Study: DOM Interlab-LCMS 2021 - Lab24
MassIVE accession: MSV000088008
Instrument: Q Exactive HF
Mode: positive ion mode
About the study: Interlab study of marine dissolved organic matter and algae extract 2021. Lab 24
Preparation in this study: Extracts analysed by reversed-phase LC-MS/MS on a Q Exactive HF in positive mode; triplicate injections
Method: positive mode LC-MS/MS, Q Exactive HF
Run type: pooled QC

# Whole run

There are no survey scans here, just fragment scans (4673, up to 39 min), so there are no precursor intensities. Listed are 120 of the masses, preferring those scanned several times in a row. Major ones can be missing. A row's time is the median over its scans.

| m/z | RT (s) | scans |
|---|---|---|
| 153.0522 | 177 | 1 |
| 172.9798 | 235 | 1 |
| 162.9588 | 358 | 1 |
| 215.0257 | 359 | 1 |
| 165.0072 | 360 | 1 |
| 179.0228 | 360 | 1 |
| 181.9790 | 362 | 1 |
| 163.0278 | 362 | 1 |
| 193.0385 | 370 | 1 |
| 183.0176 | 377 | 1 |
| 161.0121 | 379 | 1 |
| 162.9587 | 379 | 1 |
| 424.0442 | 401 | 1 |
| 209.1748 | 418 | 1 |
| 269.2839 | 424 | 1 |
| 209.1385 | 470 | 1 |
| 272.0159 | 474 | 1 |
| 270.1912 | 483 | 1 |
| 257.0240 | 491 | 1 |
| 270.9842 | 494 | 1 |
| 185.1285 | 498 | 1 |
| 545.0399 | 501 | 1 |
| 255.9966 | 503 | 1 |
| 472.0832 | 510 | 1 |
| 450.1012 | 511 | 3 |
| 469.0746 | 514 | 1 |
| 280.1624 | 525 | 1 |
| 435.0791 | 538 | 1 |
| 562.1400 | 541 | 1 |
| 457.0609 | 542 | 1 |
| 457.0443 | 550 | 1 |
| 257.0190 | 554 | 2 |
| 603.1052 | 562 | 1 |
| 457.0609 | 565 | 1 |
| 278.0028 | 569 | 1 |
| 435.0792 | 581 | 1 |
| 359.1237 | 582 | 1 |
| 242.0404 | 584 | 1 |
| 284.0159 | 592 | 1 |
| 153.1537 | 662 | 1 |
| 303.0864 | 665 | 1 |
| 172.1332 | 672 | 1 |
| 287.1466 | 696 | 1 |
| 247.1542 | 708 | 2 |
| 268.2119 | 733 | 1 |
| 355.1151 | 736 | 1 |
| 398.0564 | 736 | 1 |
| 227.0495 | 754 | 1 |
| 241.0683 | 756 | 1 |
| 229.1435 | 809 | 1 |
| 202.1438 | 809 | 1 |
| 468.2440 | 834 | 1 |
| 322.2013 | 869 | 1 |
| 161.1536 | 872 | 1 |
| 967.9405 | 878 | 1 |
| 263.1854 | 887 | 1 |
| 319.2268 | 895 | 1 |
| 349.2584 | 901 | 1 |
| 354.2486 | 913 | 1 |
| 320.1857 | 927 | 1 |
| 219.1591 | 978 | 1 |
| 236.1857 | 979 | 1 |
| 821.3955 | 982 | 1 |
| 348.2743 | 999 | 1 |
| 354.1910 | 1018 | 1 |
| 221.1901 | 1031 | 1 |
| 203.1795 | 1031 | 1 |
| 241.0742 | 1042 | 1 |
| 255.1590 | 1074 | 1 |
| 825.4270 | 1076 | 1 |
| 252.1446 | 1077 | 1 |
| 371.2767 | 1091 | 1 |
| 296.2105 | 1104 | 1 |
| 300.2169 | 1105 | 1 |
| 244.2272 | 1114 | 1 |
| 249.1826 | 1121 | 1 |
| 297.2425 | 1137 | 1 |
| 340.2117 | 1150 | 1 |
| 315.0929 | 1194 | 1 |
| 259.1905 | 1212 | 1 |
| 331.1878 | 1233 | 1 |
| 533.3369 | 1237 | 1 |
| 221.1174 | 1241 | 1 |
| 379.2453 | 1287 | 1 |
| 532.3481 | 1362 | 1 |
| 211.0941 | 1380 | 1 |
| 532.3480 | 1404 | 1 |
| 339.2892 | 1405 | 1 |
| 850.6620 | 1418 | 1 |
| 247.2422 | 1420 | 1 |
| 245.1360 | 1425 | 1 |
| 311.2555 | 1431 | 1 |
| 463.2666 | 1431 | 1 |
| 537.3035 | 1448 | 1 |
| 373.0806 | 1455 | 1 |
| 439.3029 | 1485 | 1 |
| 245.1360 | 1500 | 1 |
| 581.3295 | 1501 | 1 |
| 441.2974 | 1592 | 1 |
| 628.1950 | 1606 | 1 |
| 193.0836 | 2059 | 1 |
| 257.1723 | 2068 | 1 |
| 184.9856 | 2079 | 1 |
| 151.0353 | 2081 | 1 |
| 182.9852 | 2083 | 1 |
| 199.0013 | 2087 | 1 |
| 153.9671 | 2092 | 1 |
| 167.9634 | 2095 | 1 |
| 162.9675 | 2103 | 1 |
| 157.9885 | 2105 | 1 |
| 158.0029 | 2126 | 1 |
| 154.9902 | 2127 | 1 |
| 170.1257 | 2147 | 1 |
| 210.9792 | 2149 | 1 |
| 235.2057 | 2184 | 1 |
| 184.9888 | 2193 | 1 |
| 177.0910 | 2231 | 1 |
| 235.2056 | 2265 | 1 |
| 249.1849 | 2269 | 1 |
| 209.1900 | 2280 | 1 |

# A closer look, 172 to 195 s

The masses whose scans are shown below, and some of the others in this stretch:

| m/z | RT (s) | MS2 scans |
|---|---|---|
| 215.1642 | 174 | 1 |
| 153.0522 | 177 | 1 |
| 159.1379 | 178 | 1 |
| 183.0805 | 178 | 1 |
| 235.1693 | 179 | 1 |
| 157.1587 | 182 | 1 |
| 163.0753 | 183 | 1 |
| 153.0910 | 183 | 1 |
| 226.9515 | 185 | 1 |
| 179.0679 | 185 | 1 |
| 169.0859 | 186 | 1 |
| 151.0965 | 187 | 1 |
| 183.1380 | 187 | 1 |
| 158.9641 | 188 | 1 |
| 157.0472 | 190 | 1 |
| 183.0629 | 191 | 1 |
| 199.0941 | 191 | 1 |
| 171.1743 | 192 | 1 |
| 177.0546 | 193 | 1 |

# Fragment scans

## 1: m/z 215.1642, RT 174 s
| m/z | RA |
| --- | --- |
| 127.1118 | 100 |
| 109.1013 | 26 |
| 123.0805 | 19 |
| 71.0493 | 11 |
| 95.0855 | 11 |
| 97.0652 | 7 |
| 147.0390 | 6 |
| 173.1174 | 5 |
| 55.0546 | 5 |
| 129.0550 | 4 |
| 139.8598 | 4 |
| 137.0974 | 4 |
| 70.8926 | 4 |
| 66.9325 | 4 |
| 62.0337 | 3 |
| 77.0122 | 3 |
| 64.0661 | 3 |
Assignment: Ion C12H23O3+, likely [M+H]+ of C12H22O3; structure open. Confidence 0.89.
Peak assignments:
- m/z 173.1174 C9H17O3+ (C3H6 lost)
- m/z 129.0550 C6H9O3+ (C6H14 lost)
- m/z 127.1118 C8H15O+ (C4H8O2 lost)
- m/z 109.1013 C8H13+ (C4H10O3 lost)
- m/z 97.0652 C6H9O+ (C6H14O2 lost)
- m/z 95.0855 C7H11+ (C5H12O3 lost)
- m/z 71.0493 C4H7O+ (C8H16O2 lost)
- m/z 55.0546 C4H7+ (C8H16O3 lost)

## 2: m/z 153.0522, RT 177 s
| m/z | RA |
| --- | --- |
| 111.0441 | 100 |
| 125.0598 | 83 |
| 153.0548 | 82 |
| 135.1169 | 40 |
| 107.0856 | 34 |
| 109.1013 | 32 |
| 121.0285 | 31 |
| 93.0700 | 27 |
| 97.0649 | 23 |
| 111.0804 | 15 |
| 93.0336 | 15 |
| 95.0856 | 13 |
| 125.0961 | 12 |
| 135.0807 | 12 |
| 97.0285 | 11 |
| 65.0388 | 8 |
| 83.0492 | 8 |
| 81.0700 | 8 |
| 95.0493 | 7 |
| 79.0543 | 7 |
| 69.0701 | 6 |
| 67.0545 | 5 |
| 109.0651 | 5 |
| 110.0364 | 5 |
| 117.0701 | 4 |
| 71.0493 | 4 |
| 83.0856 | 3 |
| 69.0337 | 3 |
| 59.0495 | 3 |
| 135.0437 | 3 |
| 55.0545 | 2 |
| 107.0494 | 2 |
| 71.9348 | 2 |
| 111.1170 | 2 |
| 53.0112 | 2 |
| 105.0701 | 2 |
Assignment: Composition C8H9O3+; not identified further. Confidence 0.92.
Peak assignments:
- m/z 153.0548 C8H9O3+ precursor
- m/z 125.0598 C7H9O2+ (CO lost)
- m/z 121.0285 C7H5O2+ (CH4O lost)
- m/z 111.0441 C6H7O2+ (C2H2O lost)
- m/z 109.0651 C7H9O+ (CO2 lost)
- m/z 97.0649 C6H9O+ (C2O2 lost)
- m/z 97.0285 C5H5O2+ (C3H4O lost)
- m/z 95.0493 C6H7O+ (C2H2O2 lost)
- m/z 93.0336 C6H5O+ (C2H4O2 lost)
- m/z 83.0492 C5H7O+ (C3H2O2 lost)
- m/z 81.0700 C6H9+ (C2O3 lost)
- m/z 79.0543 C6H7+ (C2H2O3 lost)
- m/z 69.0701 C5H9+ (C3O3 lost)
- m/z 67.0545 C5H7+ (C3H2O3 lost)
- m/z 65.0388 C5H5+ (C3H4O3 lost)

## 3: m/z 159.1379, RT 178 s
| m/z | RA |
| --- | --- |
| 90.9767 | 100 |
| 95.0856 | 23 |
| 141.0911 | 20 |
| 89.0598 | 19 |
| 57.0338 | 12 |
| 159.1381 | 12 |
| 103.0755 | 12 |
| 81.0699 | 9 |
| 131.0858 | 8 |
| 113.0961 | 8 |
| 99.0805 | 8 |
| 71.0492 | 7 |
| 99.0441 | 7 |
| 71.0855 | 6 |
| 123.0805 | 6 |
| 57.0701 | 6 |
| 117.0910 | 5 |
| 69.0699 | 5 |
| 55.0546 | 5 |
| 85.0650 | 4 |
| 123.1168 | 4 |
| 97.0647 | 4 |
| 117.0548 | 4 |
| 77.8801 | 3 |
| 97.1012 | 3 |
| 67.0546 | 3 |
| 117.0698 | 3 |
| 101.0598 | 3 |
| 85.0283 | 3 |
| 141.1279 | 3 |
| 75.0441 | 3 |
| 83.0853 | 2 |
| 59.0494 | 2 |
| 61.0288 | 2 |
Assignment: Ion C9H19O2+, likely [M+H]+ of C9H18O2; structure open.

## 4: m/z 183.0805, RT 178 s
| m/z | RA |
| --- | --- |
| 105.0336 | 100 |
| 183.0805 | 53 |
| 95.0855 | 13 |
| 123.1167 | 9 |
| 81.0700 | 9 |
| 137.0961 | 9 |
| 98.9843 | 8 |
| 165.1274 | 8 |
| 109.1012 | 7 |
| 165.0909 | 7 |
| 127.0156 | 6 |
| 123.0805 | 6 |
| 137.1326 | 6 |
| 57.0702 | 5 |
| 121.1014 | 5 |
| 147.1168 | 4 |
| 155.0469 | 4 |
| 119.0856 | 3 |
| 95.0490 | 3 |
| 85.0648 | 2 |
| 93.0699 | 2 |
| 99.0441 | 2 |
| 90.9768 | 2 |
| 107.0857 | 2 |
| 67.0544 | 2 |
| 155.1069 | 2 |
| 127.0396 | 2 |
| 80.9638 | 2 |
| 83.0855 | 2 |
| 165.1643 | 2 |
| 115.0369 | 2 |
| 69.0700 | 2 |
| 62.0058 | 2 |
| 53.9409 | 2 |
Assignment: Ion C13H11O+, likely [M+H]+ of C13H10O; structure open. Confidence 0.98.
Peak assignments:
- m/z 183.0805 C13H11O+ precursor
- m/z 105.0336 C7H5O+ (C6H6 lost)
Structure candidates for C13H10O [M+H]+, most likely first:
- 0.36 Benzophenone, O=C(c1ccccc1)c1ccccc1
- 0.64 not listed

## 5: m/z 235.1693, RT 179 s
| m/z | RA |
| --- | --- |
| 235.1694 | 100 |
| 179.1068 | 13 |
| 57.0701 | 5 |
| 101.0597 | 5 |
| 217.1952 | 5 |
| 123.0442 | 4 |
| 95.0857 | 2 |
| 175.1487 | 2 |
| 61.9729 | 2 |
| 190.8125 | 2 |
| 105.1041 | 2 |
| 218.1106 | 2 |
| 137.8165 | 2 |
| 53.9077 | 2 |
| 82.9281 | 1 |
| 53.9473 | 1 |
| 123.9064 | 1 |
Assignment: Ion C15H23O2+, likely [M+H]+ of C15H22O2; structure open. A better scan would help confirm this. Confidence 0.89.
Peak assignments:
- m/z 235.1694 C15H23O2+ precursor
- m/z 179.1068 C11H15O2+ (C4H8 lost)
- m/z 175.1487 C13H19+ (C2H4O2 lost)
- m/z 123.0442 C7H7O2+ (C8H16 lost)
- m/z 101.0597 C5H9O2+ (C10H14 lost)
- m/z 95.0857 C7H11+ (C8H12O2 lost)
- m/z 57.0701 C4H9+ (C11H14O2 lost)
Structure candidates for C15H22O2 [M+H]+, most likely first:
- 0.47 3,5-Ditert-butyl-4-hydroxybenzaldehyde, CC(C)(C)c1cc(C=O)cc(C(C)(C)C)c1O
- 0.15 3,5-Di-tert-butylsalicylaldehyde, CC(C)(C)c1cc(C=O)c(O)c(C(C)(C)C)c1
- 0.03 6-tert-butyl-2,2,4-trimethyl-3H-1-benzofuran-5-ol, Cc1c(O)c(C(C)(C)C)cc2c1CC(C)(C)O2
- 0.35 not listed

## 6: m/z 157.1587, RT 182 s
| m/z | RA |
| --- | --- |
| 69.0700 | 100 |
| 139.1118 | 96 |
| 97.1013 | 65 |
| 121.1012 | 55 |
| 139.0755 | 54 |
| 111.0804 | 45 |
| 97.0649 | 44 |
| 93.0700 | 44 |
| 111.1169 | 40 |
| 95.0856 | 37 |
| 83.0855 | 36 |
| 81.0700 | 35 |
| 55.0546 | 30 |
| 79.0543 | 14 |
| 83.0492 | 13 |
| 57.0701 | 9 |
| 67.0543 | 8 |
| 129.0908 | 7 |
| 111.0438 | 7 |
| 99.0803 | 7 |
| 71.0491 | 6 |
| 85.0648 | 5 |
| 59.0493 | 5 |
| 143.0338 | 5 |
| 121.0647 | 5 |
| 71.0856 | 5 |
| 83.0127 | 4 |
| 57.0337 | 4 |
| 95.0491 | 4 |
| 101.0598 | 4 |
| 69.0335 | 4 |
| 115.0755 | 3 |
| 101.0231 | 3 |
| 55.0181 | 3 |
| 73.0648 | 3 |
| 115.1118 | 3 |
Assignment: Ion C10H21O+, likely [M+H]+ of C10H20O; structure open.

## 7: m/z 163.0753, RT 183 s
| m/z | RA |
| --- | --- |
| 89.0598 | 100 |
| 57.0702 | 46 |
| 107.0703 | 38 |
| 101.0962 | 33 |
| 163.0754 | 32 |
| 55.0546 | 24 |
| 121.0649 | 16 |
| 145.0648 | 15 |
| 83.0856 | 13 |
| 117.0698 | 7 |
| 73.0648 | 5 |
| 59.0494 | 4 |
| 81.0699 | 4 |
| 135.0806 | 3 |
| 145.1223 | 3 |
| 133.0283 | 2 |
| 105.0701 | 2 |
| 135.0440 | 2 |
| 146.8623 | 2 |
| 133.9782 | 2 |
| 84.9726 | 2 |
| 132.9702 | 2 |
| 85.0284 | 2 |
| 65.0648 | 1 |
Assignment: Composition C10H11O2+; not identified further.

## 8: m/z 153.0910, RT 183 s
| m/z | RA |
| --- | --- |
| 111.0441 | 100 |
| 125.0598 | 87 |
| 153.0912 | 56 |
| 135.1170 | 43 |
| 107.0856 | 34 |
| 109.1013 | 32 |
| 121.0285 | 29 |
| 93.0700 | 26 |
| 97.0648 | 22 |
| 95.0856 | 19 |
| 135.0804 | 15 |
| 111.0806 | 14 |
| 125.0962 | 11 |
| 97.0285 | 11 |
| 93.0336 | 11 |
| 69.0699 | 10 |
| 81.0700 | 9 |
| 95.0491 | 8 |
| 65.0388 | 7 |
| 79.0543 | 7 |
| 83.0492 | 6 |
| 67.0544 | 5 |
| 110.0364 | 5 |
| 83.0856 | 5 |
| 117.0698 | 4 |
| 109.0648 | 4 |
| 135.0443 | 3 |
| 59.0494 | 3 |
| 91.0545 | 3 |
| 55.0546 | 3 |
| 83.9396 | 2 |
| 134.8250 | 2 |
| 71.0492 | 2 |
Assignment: Composition C9H13O2+; not identified further. Confidence 1.00.
Peak assignments:
- m/z 153.0912 C9H13O2+ precursor
- m/z 135.0804 C9H11O+ (H2O lost)
- m/z 125.0962 C8H13O+ (CO lost)
- m/z 125.0598 C7H9O2+ (C2H4 lost)
- m/z 111.0806 C7H11O+ (C2H2O lost)
- m/z 111.0441 C6H7O2+ (C3H6 lost)
- m/z 109.1013 C8H13+ (CO2 lost)
- m/z 107.0856 C8H11+ (CH2O2 lost)
- m/z 97.0648 C6H9O+ (C3H4O lost)
- m/z 97.0285 C5H5O2+ (C4H8 lost)
- m/z 95.0856 C7H11+ (C2H2O2 lost)
- m/z 95.0491 C6H7O+ (C3H6O lost)
- m/z 93.0700 C7H9+ (C2H4O2 lost)
- m/z 93.0336 C6H5O+ (C3H8O lost)
- m/z 83.0856 C6H11+ (C3H2O2 lost)
- m/z 83.0492 C5H7O+ (C4H6O lost)
- m/z 81.0700 C6H9+ (C3H4O2 lost)
- m/z 79.0543 C6H7+ (C3H6O2 lost)
- m/z 69.0699 C5H9+ (C4H4O2 lost)
- m/z 67.0544 C5H7+ (C4H6O2 lost)
- m/z 65.0388 C5H5+ (C4H8O2 lost)

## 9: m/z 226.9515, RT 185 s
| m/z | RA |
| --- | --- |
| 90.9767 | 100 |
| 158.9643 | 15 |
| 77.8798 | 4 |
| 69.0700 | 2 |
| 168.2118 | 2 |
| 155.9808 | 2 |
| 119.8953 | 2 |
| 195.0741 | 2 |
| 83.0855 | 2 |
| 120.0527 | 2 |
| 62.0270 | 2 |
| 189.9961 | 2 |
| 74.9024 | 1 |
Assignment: Likely salt cluster ion. Confidence 0.97.

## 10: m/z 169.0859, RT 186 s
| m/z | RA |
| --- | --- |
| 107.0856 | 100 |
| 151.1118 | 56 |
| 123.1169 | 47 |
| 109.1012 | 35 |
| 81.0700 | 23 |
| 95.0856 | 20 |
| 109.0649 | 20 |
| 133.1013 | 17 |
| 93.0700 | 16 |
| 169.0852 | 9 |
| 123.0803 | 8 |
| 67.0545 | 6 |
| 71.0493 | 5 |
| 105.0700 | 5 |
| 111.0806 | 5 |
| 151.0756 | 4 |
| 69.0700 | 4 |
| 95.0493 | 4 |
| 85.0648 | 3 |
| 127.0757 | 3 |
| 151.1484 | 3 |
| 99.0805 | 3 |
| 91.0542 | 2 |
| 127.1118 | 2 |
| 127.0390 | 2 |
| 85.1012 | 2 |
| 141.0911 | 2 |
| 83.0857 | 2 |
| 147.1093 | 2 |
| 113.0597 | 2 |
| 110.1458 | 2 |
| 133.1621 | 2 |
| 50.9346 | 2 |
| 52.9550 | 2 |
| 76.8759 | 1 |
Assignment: Ion C9H13O3+, likely [M+H]+ of C9H12O3; structure open. Confidence 0.91.
Peak assignments:
- m/z 169.0852 C9H13O3+ precursor
- m/z 151.0756 C9H11O2+ (H2O lost)
- m/z 123.0803 C8H11O+ (CH2O2 lost)
- m/z 111.0806 C7H11O+ (C2H2O2 lost)
- m/z 109.0649 C7H9O+ (C2H4O2 lost)
- m/z 107.0856 C8H11+ (CH2O3 lost)
- m/z 105.0700 C8H9+ (CH2O2 + H2O lost)
- m/z 95.0856 C7H11+ (C2H2O3 lost)
- m/z 93.0700 C7H9+ (C2H4O3 lost)
- m/z 81.0700 C6H9+ (C3H4O3 lost)
- m/z 71.0493 C4H7O+ (C5H6O2 lost)
- m/z 69.0700 C5H9+ (C4H4O3 lost)
- m/z 67.0545 C5H7+ (C4H6O3 lost)

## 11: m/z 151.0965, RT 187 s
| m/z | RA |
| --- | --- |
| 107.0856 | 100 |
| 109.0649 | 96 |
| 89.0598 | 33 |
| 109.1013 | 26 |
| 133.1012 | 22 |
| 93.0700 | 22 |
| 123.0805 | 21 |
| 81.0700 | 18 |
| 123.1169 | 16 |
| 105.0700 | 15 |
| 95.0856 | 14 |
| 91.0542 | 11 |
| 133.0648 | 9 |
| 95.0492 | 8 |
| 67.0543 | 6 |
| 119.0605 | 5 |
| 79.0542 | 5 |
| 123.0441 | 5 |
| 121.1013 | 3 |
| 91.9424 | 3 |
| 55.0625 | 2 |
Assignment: Ion C6H15O4+, likely [M+H]+ of C6H14O4; structure open. Some main peaks are unassigned, so the spectrum may be mixed.

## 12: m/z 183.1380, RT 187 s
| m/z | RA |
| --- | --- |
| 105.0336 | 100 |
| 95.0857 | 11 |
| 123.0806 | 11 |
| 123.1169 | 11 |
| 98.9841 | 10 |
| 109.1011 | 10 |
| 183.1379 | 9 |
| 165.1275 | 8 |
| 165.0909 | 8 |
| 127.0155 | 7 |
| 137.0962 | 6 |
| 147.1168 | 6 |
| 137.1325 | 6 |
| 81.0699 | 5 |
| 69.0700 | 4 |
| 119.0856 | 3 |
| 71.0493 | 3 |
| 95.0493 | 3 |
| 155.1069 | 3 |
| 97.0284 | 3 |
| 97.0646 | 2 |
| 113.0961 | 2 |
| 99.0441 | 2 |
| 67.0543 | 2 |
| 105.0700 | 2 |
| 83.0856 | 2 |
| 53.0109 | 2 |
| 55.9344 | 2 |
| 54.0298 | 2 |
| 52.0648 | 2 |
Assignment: Ion C11H19O2+, likely [M+H]+ of C11H18O2; structure open. Some main peaks are unassigned, so the spectrum may be mixed.

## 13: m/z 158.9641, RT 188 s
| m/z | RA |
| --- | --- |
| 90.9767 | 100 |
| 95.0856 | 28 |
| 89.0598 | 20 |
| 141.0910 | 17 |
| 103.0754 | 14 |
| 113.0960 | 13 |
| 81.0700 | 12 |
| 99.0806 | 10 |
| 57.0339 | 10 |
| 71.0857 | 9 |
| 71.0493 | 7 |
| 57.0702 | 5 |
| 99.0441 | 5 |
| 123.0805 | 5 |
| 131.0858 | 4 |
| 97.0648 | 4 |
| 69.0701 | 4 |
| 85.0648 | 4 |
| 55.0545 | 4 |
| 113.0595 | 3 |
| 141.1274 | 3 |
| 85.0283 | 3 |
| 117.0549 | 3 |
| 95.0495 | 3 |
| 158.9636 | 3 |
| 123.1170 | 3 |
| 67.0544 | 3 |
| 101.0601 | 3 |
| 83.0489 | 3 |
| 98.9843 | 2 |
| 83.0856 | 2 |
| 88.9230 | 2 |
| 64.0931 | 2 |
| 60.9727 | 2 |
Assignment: No annotation.

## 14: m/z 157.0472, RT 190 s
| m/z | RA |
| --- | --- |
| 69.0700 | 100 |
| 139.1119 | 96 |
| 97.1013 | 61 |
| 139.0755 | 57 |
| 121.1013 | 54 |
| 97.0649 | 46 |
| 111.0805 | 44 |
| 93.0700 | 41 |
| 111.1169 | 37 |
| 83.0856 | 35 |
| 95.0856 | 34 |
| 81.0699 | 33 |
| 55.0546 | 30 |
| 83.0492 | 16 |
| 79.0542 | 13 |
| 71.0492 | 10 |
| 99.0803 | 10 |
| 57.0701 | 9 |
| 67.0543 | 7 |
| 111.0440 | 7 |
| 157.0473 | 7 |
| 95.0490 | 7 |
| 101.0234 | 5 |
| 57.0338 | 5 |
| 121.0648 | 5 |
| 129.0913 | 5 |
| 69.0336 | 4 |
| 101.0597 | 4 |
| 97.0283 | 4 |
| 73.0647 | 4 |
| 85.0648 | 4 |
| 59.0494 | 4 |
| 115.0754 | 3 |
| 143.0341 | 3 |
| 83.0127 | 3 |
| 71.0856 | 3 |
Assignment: Tentative composition C5H10NaO4+. Some main peaks are unassigned, so the spectrum may be mixed.

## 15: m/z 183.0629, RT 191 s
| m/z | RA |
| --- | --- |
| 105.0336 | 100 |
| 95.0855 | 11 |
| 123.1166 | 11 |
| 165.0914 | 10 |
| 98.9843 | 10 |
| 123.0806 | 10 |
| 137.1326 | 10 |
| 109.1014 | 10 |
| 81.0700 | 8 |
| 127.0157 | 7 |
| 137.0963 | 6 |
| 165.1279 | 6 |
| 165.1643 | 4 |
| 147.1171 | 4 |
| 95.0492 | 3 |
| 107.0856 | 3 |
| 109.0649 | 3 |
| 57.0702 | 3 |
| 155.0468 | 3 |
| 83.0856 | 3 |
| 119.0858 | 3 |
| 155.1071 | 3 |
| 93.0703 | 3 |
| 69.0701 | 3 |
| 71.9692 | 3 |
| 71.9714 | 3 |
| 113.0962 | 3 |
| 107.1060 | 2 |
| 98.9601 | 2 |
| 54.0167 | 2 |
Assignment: Tentative composition C7H12NaO4+. Confidence 0.73.
Peak assignments:
- m/z 105.0336 C7H5O+
- m/z 81.0700 C6H9+ (CH3NaO4 lost)
Structure candidates for C7H12O4 [M+Na]+, most likely first:
- 0.08 3,3-Dimethylglutaric acid, CC(C)(CC(=O)O)CC(=O)O
- 0.06 2,2-dimethylglutaric acid, CC(C)(CCC(=O)O)C(=O)O
- 0.86 not listed

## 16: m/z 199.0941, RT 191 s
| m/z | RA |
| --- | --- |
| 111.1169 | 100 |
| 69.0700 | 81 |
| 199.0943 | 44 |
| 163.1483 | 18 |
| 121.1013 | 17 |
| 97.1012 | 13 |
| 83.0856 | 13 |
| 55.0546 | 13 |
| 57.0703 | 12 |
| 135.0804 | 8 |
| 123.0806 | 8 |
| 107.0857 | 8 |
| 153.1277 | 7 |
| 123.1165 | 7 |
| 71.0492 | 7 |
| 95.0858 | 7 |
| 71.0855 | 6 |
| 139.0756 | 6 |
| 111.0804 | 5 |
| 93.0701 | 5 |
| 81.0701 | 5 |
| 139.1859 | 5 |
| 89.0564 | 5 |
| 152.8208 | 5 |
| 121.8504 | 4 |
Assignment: Tentative composition C8H16NaO4+. Confidence 0.77.
Peak assignments:
- m/z 199.0943 C8H16NaO4+ precursor
- m/z 139.0756 C8H11O2+
- m/z 123.0806 C8H11O+
- m/z 111.0804 C7H11O+
- m/z 107.0857 C8H11+
- m/z 97.1012 C7H13+ (CH3NaO4 lost)
- m/z 95.0858 C7H11+
- m/z 93.0701 C7H9+
- m/z 83.0856 C6H11+ (C2H5NaO4 lost)
- m/z 81.0701 C6H9+
- m/z 71.0855 C5H11+ (C3H5NaO4 lost)
- m/z 71.0492 C4H7O+ (C4H9NaO3 lost)
- m/z 69.0700 C5H9+ (C3H7NaO4 lost)
- m/z 57.0703 C4H9+ (C4H7NaO4 lost)
- m/z 55.0546 C4H7+ (C4H9NaO4 lost)

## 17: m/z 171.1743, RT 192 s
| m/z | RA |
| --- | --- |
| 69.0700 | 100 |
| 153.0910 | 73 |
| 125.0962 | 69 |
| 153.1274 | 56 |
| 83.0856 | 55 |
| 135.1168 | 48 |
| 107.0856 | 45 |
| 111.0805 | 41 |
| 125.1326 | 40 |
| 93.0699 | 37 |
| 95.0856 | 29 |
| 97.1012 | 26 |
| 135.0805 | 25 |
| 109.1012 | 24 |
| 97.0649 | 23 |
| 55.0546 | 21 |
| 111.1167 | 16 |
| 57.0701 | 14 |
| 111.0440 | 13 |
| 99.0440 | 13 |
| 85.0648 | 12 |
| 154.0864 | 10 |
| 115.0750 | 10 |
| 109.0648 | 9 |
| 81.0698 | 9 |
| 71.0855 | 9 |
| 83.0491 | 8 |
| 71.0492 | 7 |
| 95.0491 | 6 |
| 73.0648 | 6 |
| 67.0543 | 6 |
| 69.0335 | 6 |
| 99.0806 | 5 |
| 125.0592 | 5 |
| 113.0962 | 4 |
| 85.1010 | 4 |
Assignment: Ion C11H23O+, likely [M+H]+ of C11H22O; structure open.

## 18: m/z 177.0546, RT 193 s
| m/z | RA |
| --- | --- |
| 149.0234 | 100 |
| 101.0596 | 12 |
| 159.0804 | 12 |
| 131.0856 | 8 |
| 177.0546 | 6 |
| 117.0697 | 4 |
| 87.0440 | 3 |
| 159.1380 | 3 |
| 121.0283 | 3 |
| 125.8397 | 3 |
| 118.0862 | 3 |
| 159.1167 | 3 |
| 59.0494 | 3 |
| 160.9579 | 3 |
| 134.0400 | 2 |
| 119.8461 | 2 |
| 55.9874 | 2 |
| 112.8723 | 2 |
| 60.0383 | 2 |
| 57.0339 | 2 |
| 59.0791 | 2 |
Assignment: Tentatively Monoethyl phthalate, CCOC(=O)c1ccccc1C(=O)O or a related isomer (C10H10O4, [M+H-H2O]+). Confidence 0.58.
Peak assignments:
- m/z 177.0546 C10H9O3+ precursor
- m/z 149.0234 C8H5O3+ (C2H4 lost)
Structure candidates for C10H10O4 [M+H-H2O]+, most likely first:
- 0.26 Monoethyl phthalate, CCOC(=O)c1ccccc1C(=O)O
- 0.74 not listed

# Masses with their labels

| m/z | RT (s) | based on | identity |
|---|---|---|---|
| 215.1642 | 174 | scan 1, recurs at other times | probably C12H22O3 [M+H]+ (perhaps background, or a peak's tail) |
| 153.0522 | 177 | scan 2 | C8H9O3+ |
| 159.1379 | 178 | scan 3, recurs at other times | probably C9H18O2 [M+H]+ (perhaps background, or a peak's tail) |
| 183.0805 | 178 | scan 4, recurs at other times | probably C13H10O [M+H]+ (perhaps background, or a peak's tail) |
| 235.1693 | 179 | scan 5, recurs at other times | probably C15H22O2 [M+H]+ (perhaps background, or a peak's tail) |
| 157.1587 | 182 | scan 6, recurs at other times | probably C10H20O [M+H]+ (perhaps background, or a peak's tail) |
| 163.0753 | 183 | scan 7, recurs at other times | probably C10H11O2+ (perhaps background, or a peak's tail) |
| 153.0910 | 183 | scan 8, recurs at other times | C9H13O2+ (perhaps background, or a peak's tail) |
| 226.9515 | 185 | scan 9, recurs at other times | probably a salt cluster ion (perhaps background, or a peak's tail) |
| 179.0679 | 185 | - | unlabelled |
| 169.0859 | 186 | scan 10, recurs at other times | probably C9H12O3 [M+H]+ (perhaps background, or a peak's tail) |
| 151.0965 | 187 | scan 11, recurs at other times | probably C6H14O4 [M+H]+ (the spectrum may be mixed) (perhaps background, or a peak's tail) |
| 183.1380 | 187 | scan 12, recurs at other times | probably C11H18O2 [M+H]+ (the spectrum may be mixed) (perhaps background, or a peak's tail) |
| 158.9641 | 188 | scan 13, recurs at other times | unlabelled (perhaps background, or a peak's tail) |
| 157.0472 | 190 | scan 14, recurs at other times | tentatively C5H10NaO4+ (the spectrum may be mixed) (perhaps background, or a peak's tail) |
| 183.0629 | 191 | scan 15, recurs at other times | tentatively C7H12NaO4+ (perhaps background, or a peak's tail) |
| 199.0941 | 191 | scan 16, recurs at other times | tentatively C8H16NaO4+ (perhaps background, or a peak's tail) |
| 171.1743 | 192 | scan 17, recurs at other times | probably C11H22O [M+H]+ (perhaps background, or a peak's tail) |
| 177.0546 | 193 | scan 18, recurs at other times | tentatively Monoethyl phthalate or an isomer, C10H10O4 [M+H-H2O]+, usually a lab contaminant (perhaps background, or a peak's tail) |